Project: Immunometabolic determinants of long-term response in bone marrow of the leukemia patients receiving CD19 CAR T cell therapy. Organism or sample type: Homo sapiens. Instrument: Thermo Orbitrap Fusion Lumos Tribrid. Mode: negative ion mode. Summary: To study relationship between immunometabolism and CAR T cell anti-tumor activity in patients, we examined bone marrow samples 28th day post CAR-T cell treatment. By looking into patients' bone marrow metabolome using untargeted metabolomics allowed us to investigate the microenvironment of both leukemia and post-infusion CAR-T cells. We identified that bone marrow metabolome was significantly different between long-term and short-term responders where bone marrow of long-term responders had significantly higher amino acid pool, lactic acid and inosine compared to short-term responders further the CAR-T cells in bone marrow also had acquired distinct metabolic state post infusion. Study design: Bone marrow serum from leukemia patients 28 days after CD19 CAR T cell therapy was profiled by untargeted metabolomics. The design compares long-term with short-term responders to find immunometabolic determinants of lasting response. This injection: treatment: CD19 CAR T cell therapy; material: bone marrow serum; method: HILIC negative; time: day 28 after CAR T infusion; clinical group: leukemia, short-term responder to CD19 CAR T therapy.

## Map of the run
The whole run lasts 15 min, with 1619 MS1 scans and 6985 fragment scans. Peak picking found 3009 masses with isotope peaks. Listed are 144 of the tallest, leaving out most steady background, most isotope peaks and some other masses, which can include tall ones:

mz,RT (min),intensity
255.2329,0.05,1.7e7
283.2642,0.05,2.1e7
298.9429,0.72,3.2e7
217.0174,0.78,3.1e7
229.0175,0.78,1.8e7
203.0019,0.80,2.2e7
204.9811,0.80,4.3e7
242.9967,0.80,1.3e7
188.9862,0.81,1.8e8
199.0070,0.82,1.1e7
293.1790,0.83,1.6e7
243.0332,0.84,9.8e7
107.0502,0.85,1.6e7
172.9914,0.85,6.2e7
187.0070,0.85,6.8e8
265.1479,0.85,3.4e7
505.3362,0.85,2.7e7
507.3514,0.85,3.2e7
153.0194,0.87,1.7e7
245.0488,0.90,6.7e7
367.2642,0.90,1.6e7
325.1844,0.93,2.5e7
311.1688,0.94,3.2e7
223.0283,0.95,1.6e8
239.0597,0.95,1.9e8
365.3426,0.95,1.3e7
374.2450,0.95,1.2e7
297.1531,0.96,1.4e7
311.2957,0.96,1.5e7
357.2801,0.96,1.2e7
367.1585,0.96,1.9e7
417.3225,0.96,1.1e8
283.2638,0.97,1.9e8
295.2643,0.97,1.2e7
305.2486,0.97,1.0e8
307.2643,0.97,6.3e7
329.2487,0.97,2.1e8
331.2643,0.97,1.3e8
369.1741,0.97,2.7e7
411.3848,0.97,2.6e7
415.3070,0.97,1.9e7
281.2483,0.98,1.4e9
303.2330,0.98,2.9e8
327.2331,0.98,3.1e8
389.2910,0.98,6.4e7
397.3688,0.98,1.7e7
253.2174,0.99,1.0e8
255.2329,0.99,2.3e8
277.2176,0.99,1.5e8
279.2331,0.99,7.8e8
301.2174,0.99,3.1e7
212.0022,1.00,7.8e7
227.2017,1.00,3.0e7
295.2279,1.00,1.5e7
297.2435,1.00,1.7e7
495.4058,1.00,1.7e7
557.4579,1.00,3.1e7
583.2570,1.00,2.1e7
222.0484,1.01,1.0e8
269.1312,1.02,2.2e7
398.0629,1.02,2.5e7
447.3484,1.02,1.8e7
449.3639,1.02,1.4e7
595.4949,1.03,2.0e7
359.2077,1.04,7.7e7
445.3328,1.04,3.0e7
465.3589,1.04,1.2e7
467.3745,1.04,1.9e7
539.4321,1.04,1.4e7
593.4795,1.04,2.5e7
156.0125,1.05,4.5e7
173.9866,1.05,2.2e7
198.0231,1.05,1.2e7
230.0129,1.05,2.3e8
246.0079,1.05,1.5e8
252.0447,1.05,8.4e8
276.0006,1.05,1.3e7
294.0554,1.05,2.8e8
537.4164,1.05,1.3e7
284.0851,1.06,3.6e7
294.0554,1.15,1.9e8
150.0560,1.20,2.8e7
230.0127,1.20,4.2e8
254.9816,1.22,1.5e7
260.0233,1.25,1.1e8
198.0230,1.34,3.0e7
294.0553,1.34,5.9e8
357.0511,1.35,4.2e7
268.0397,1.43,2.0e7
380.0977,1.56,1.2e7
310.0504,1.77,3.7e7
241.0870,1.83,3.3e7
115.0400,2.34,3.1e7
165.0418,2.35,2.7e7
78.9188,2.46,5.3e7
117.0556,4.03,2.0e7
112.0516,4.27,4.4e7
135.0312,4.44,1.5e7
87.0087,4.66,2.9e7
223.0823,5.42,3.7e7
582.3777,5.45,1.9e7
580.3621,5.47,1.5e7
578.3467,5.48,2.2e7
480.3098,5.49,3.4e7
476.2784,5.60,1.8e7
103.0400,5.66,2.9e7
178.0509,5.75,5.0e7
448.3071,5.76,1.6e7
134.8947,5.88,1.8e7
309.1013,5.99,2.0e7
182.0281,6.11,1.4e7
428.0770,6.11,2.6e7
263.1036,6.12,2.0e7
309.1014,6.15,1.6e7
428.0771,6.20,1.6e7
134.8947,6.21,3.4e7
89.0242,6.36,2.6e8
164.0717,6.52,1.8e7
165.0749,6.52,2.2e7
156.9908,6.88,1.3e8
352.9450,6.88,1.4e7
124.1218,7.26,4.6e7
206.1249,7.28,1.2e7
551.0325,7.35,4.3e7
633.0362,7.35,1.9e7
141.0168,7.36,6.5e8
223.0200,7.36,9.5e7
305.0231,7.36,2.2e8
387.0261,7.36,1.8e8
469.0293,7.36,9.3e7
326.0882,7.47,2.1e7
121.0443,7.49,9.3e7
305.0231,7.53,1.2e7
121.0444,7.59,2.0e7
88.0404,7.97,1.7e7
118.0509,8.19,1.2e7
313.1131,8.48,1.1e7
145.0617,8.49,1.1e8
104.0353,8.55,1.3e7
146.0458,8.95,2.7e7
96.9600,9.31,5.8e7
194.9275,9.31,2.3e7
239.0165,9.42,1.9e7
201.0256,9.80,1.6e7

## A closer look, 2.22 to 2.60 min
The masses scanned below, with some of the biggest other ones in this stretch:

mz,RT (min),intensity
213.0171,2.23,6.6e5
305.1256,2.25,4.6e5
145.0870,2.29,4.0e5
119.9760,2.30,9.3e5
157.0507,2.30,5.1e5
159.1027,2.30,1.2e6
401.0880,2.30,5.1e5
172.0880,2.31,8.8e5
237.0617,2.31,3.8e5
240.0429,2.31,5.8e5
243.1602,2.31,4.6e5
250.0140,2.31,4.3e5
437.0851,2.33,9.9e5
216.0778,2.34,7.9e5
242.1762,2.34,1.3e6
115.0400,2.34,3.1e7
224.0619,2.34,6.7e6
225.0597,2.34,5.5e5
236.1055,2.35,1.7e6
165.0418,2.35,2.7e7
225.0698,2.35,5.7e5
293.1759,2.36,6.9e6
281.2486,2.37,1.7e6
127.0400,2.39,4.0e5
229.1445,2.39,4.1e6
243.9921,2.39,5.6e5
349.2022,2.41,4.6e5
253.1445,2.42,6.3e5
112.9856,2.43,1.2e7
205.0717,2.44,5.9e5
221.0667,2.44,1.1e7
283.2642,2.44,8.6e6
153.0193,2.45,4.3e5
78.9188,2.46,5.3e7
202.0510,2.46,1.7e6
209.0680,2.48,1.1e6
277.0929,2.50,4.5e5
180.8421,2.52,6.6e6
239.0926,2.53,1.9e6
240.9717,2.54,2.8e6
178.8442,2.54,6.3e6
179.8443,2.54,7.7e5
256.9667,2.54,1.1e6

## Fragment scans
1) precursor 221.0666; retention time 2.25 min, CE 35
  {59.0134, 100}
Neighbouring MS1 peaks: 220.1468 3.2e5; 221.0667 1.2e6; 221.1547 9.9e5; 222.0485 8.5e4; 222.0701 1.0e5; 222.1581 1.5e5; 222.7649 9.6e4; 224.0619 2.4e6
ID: Composition C8H13O7-; not identified further. A better scan would help confirm this.
Peak assignments:
m/z 59.0134 C2H3O2-
Candidates for C7H12O5 [M+HCOO]-, with the chance of each:
Glyceryl diacetate, CC(=O)OCC(CO)OC(C)=O: 0.22
[(2R,3S)-1,2-dihydroxy-5-oxopentan-3-yl] acetate, CC(=O)OC(CC=O)C(O)CO: 0.03
something else: 0.75

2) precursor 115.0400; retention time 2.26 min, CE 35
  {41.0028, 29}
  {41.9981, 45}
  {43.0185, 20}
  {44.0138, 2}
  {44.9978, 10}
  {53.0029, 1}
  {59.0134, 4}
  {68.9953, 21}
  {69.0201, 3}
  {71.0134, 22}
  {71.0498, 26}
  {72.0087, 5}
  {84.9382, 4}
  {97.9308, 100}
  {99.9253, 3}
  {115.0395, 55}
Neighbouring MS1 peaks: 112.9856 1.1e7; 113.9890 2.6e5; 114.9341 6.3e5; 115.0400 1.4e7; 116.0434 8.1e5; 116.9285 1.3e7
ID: Composition C5H7O3-; not identified further.

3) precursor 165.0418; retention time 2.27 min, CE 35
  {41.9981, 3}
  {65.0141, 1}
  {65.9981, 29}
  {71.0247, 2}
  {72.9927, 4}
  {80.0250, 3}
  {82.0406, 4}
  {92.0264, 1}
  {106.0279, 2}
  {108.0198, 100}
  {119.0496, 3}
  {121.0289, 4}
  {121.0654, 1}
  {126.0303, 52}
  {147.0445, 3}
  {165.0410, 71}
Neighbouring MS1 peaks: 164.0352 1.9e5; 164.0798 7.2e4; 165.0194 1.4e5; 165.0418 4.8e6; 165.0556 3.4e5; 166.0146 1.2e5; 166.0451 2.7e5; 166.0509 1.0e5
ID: Composition C6H5N4O2-; not identified further. Class: Imidazopyrimidines. A better scan would help confirm this.
Peak assignments:
m/z 65.9981 C3NO- (C3H5N3O lost)
m/z 108.0198 C4H2N3O- (C2H3NO lost)
m/z 126.0303 C4H4N3O2- (C2HN lost)
m/z 165.0410 precursor

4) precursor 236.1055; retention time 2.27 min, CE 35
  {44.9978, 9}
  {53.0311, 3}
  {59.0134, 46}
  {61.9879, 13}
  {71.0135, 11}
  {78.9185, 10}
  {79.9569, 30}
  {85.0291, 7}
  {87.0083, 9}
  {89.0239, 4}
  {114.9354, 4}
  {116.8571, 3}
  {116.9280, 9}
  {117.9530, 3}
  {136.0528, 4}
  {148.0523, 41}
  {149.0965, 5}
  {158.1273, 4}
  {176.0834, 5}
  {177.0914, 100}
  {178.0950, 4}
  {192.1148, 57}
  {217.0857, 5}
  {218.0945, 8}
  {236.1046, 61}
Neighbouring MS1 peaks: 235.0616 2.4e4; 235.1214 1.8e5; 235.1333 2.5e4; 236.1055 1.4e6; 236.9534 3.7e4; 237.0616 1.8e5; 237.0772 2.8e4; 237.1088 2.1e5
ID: Mass differences fit CO2 to 192.1148. By mass alone: 87.0083 C3H3O3-, 85.0291 C4H5O2-, 71.0135 C3H3O2-, 59.0134 C2H3O2-. Ranked ion formulas (unconfirmed): C9H19NO4P-, score 0.14. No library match.

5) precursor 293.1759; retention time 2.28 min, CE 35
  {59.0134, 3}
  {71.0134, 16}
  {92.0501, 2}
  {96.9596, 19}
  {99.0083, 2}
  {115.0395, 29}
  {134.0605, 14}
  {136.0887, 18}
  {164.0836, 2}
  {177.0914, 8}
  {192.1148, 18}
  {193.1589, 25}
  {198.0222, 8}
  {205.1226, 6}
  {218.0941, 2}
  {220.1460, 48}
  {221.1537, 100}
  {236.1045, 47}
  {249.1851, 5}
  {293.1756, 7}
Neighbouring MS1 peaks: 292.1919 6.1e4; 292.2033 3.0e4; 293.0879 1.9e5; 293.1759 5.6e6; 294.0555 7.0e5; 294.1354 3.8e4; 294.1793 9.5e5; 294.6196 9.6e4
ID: [M-H]- of C17H26O4; probably CC(C)(C)C1=CC(O)(CCC(=O)O)C=C(C(C)(C)C)C1=O or a near isomer. Class: Prenol lipids.
Peak assignments:
m/z 71.0134 C3H3O2-
m/z 115.0395 C5H7O3-
m/z 136.0887 C9H12O-•
m/z 177.0914 C11H13O2-
m/z 192.1148 C12H16O2-•
m/z 193.1589 C13H21O-
m/z 205.1226 C13H17O2- (C4H8O2 lost)
m/z 220.1460 C14H20O2-•
m/z 221.1537 C14H21O2- (C3H4O2 lost)
m/z 236.1045 C13H16O4-•
m/z 249.1851 C16H25O2- (CO2 lost)
m/z 293.1756 precursor
Candidates for C17H26O4 [M-H]-, with the chance of each:
CC(C)(C)C1=CC(O)(CCC(=O)O)C=C(C(C)(C)C)C1=O: 0.48
something else: 0.52

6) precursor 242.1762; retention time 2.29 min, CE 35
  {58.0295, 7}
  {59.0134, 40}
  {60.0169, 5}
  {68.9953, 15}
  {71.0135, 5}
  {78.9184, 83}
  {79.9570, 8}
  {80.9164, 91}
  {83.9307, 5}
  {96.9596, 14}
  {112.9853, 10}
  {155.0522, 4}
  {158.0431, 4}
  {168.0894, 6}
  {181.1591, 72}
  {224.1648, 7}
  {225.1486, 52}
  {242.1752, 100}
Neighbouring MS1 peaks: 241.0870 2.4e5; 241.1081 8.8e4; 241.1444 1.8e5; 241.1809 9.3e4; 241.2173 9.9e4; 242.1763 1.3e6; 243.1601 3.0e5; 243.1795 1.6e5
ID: Likely formula C13H25NO3 ([M-H]-, ion C13H24NO3-).

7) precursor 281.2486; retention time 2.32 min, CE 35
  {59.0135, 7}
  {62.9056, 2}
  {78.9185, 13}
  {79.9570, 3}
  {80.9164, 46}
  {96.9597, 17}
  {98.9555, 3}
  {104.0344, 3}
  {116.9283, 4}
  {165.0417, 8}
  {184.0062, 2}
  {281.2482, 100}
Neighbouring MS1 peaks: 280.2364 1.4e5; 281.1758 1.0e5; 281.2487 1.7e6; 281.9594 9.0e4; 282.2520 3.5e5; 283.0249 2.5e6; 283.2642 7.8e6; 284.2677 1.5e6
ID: Composition C18H33O2-; not identified further.

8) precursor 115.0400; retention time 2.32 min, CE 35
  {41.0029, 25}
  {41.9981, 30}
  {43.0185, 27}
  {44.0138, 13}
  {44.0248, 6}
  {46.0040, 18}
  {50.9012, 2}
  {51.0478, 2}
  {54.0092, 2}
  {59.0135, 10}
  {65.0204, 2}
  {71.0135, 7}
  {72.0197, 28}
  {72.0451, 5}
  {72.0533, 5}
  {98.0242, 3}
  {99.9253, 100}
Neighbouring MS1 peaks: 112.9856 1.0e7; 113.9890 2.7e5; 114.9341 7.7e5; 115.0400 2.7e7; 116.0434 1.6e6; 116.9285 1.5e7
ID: Composition C5H7O3-; not identified further. Much of the strong signal is not assigned to this ion.

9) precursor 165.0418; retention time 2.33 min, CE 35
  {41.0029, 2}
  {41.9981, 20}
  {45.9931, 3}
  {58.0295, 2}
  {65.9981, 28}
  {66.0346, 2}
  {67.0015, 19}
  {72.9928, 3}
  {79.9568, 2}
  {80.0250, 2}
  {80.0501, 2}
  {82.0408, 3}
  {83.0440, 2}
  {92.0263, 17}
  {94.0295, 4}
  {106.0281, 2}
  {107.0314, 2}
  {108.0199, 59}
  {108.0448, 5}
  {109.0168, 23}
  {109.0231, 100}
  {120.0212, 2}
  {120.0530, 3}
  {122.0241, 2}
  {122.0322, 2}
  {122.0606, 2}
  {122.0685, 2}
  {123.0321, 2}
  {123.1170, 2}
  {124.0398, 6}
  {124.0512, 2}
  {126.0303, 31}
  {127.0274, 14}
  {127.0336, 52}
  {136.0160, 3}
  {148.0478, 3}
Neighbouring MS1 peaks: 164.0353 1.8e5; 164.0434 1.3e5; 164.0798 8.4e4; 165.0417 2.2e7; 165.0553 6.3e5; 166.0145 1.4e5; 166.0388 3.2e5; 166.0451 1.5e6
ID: Likely formula C6H6N4O2 ([M-H]-, ion C6H5N4O2-).

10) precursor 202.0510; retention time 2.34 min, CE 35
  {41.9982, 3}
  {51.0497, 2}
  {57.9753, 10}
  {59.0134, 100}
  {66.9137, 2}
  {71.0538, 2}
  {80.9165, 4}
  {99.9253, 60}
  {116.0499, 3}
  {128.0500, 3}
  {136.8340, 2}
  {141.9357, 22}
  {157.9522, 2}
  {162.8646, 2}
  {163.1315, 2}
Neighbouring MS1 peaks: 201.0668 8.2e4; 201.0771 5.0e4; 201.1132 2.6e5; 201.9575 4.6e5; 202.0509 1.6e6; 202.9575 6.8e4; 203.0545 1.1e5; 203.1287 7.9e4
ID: Tentative composition C11H8NO3-.
Peak assignments:
m/z 59.0134 C2H3O2-
Candidates for C11H9NO3 [M-H]-, with the chance of each:
acetyl 1H-indole-3-carboxylate, CC(=O)OC(=O)c1c[nH]c2ccccc12: 0.24
something else: 0.76

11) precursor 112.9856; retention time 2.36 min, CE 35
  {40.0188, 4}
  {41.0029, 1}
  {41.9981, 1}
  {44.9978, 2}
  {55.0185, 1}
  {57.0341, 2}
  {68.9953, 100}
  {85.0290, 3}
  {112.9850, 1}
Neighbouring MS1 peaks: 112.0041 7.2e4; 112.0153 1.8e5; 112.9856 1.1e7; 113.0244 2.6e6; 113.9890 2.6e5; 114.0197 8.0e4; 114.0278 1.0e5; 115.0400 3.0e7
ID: [M-H]- of C2HF3O2; best candidate, uncertain: Trifluoroacetic acid, O=C(O)C(F)(F)F. Class: Carboxylic acids and derivatives.
Peak assignments:
m/z 68.9953 CF3- (CO2 lost)
m/z 112.9850 precursor
Candidates for C2HF3O2 [M-H]-, with the chance of each:
Trifluoroacetic acid, O=C(O)C(F)(F)F: 0.66
something else: 0.34

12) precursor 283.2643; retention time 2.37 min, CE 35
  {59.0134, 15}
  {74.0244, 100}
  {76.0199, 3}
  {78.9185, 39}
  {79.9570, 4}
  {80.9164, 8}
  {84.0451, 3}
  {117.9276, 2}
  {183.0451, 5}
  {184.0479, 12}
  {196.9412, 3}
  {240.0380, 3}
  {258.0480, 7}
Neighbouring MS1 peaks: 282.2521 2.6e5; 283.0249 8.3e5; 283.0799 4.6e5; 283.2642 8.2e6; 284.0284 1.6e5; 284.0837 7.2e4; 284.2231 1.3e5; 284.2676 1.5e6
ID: Composition C18H35O2-; not identified further. Much of the strong signal is not assigned to this ion.

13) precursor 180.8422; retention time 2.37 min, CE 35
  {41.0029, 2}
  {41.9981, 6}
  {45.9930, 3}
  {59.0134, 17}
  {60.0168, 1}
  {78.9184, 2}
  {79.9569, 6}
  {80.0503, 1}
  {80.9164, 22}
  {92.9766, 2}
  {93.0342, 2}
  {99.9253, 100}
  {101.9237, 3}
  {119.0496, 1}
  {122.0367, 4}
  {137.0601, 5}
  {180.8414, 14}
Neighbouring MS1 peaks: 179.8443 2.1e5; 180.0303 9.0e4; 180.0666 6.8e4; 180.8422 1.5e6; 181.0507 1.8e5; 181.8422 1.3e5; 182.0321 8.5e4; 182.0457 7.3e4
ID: Likely inorganic or metal-containing ion.

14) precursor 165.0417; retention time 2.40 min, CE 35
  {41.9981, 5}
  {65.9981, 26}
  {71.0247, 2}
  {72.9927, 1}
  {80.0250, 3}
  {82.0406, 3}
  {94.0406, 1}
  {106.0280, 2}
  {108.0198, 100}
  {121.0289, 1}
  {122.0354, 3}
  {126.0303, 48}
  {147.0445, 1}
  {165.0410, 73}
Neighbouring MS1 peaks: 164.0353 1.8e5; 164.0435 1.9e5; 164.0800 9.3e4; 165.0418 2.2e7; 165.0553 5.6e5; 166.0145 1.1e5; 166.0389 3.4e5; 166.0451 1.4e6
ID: Putatively 1-Methylxanthine (C6H6N4O2, [M-H]-): Cn1c(=O)[nH]c2nc[nH]c2c1=O. Belongs to Organoheterocyclic compounds > Imidazopyrimidines.
Peak assignments:
m/z 41.9981 CNO- cyanate
m/z 65.9981 C3NO- (C3H5N3O lost)
m/z 71.0247 C2H3N2O- (C4H2N2O lost)
m/z 80.0250 C3H2N3- (C3H3NO2 lost)
m/z 82.0406 C3H4N3- (C3HNO2 lost)
m/z 108.0198 C4H2N3O- (C2H3NO lost)
m/z 126.0303 C4H4N3O2- (C2HN lost)
m/z 165.0410 precursor

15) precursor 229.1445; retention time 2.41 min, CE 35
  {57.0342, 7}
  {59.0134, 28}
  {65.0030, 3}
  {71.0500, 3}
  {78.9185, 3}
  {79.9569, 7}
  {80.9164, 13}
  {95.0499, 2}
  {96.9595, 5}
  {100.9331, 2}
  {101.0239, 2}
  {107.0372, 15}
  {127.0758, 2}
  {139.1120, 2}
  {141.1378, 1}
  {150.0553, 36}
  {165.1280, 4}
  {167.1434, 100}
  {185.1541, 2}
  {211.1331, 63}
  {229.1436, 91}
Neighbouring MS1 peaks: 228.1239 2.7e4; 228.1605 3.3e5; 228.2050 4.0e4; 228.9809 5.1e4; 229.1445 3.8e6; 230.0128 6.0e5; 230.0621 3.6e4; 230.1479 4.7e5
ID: [M-H]- of C12H22O4; a weak lead is Dodecanedioic acid, O=C(O)CCCCCCCCCCC(=O)O or something close to it. Class: Fatty Acyls.
Peak assignments:
m/z 57.0342 C3H5O-
m/z 59.0134 C2H3O2-
m/z 167.1434 C11H19O- (CH2O3 lost)
m/z 211.1331 C12H19O3- (H2O lost)
m/z 229.1436 precursor

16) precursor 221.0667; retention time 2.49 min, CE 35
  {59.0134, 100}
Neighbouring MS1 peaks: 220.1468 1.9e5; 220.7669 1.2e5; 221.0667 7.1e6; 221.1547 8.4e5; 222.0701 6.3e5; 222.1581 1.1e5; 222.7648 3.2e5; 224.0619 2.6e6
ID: Composition C8H13O7-; not identified further. A better scan would help confirm this.
Peak assignments:
m/z 59.0134 C2H3O2-
Candidates for C7H12O5 [M+HCOO]-, with the chance of each:
Glyceryl diacetate, CC(=O)OCC(CO)OC(C)=O: 0.22
[(2R,3S)-1,2-dihydroxy-5-oxopentan-3-yl] acetate, CC(=O)OC(CC=O)C(O)CO: 0.03
something else: 0.75

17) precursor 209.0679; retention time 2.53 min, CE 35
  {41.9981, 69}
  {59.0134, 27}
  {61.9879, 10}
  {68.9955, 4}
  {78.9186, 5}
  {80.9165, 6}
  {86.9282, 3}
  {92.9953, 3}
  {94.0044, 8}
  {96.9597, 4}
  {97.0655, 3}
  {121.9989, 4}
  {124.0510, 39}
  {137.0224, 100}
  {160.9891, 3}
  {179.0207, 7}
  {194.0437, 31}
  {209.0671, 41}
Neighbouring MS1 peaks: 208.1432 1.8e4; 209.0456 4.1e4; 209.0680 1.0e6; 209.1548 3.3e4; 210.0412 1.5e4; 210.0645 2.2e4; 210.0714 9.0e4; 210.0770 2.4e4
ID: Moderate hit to 1,3,7-trimethyluric acid, Cn1c(=O)c2c([nH]c(=O)n2C)n(C)c1=O; C8H10N4O3 as [M-H]-. The formula is firmer than the structure. Compound class: Imidazopyrimidines.
Peak assignments:
m/z 41.9981 CNO-
m/z 94.0044 C3N3O-
m/z 121.9989 C4N3O2- (C4H9NO lost)
m/z 124.0510 C5H6N3O- (C3H3NO2 lost)
m/z 137.0224 C5H3N3O2-•
m/z 194.0437 C7H6N4O3-•
m/z 209.0671 precursor

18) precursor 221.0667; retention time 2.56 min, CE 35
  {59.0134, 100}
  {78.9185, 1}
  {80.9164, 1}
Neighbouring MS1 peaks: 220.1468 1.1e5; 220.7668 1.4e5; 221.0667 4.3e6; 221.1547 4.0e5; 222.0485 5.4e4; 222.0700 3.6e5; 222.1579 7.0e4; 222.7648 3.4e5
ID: Composition C8H13O7-; not identified further.
Peak assignments:
m/z 59.0134 C2H3O2-
Candidates for C7H12O5 [M+HCOO]-, with the chance of each:
Glyceryl diacetate, CC(=O)OCC(CO)OC(C)=O: 0.25
[(2R,3S)-1,2-dihydroxy-5-oxopentan-3-yl] acetate, CC(=O)OC(CC=O)C(O)CO: 0.03
something else: 0.72

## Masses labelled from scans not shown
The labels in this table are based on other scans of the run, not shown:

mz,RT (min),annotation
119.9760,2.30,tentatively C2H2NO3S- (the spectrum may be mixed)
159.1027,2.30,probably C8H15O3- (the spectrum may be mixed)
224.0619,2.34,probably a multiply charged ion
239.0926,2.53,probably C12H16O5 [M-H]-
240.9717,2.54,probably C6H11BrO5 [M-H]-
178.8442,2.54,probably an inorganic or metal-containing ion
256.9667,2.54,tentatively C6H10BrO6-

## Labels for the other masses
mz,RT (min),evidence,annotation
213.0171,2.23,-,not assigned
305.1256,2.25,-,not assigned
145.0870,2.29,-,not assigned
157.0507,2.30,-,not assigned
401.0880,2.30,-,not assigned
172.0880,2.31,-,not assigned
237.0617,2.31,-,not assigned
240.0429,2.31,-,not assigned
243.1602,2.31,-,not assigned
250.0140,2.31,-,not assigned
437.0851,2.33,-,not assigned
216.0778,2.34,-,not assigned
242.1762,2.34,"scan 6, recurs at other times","probably C13H25NO3 [M-H]- (perhaps background, or a peak's tail)"
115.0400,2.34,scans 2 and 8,probably C5H7O3-
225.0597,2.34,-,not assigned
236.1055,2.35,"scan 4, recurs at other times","not assigned (perhaps background, or a peak's tail)"
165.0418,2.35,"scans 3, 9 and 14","putatively 1-Methylxanthine, C6H6N4O2 [M-H]-"
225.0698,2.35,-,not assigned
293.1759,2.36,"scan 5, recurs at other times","likely CC(C)(C)C1=CC(O)(CCC(=O)O)C=C(C(C)(C)C)C1=O or an isomer, C17H26O4 [M-H]-, usually a lab contaminant (perhaps background, or a peak's tail)"
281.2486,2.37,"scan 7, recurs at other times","probably C18H33O2- (perhaps background, or a peak's tail)"
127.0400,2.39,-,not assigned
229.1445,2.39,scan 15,"tentatively Dodecanedioic acid or an isomer, C12H22O4 [M-H]-"
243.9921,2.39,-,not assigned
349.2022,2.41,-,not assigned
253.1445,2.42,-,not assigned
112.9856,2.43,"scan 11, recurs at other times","tentatively Trifluoroacetic acid, C2HF3O2 [M-H]-, usually a lab contaminant (perhaps background, or a peak's tail)"
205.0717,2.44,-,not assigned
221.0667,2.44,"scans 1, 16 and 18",probably C8H13O7-
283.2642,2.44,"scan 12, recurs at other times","probably C18H35O2- (the spectrum may be mixed) (perhaps background, or a peak's tail)"
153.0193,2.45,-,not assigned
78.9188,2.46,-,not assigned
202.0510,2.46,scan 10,tentatively C11H8NO3-
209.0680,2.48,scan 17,"tentatively 1,3,7-trimethyluric acid or an isomer, C8H10N4O3 [M-H]-"
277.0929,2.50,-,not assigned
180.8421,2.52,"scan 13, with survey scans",probably an isotope peak of 178.8442
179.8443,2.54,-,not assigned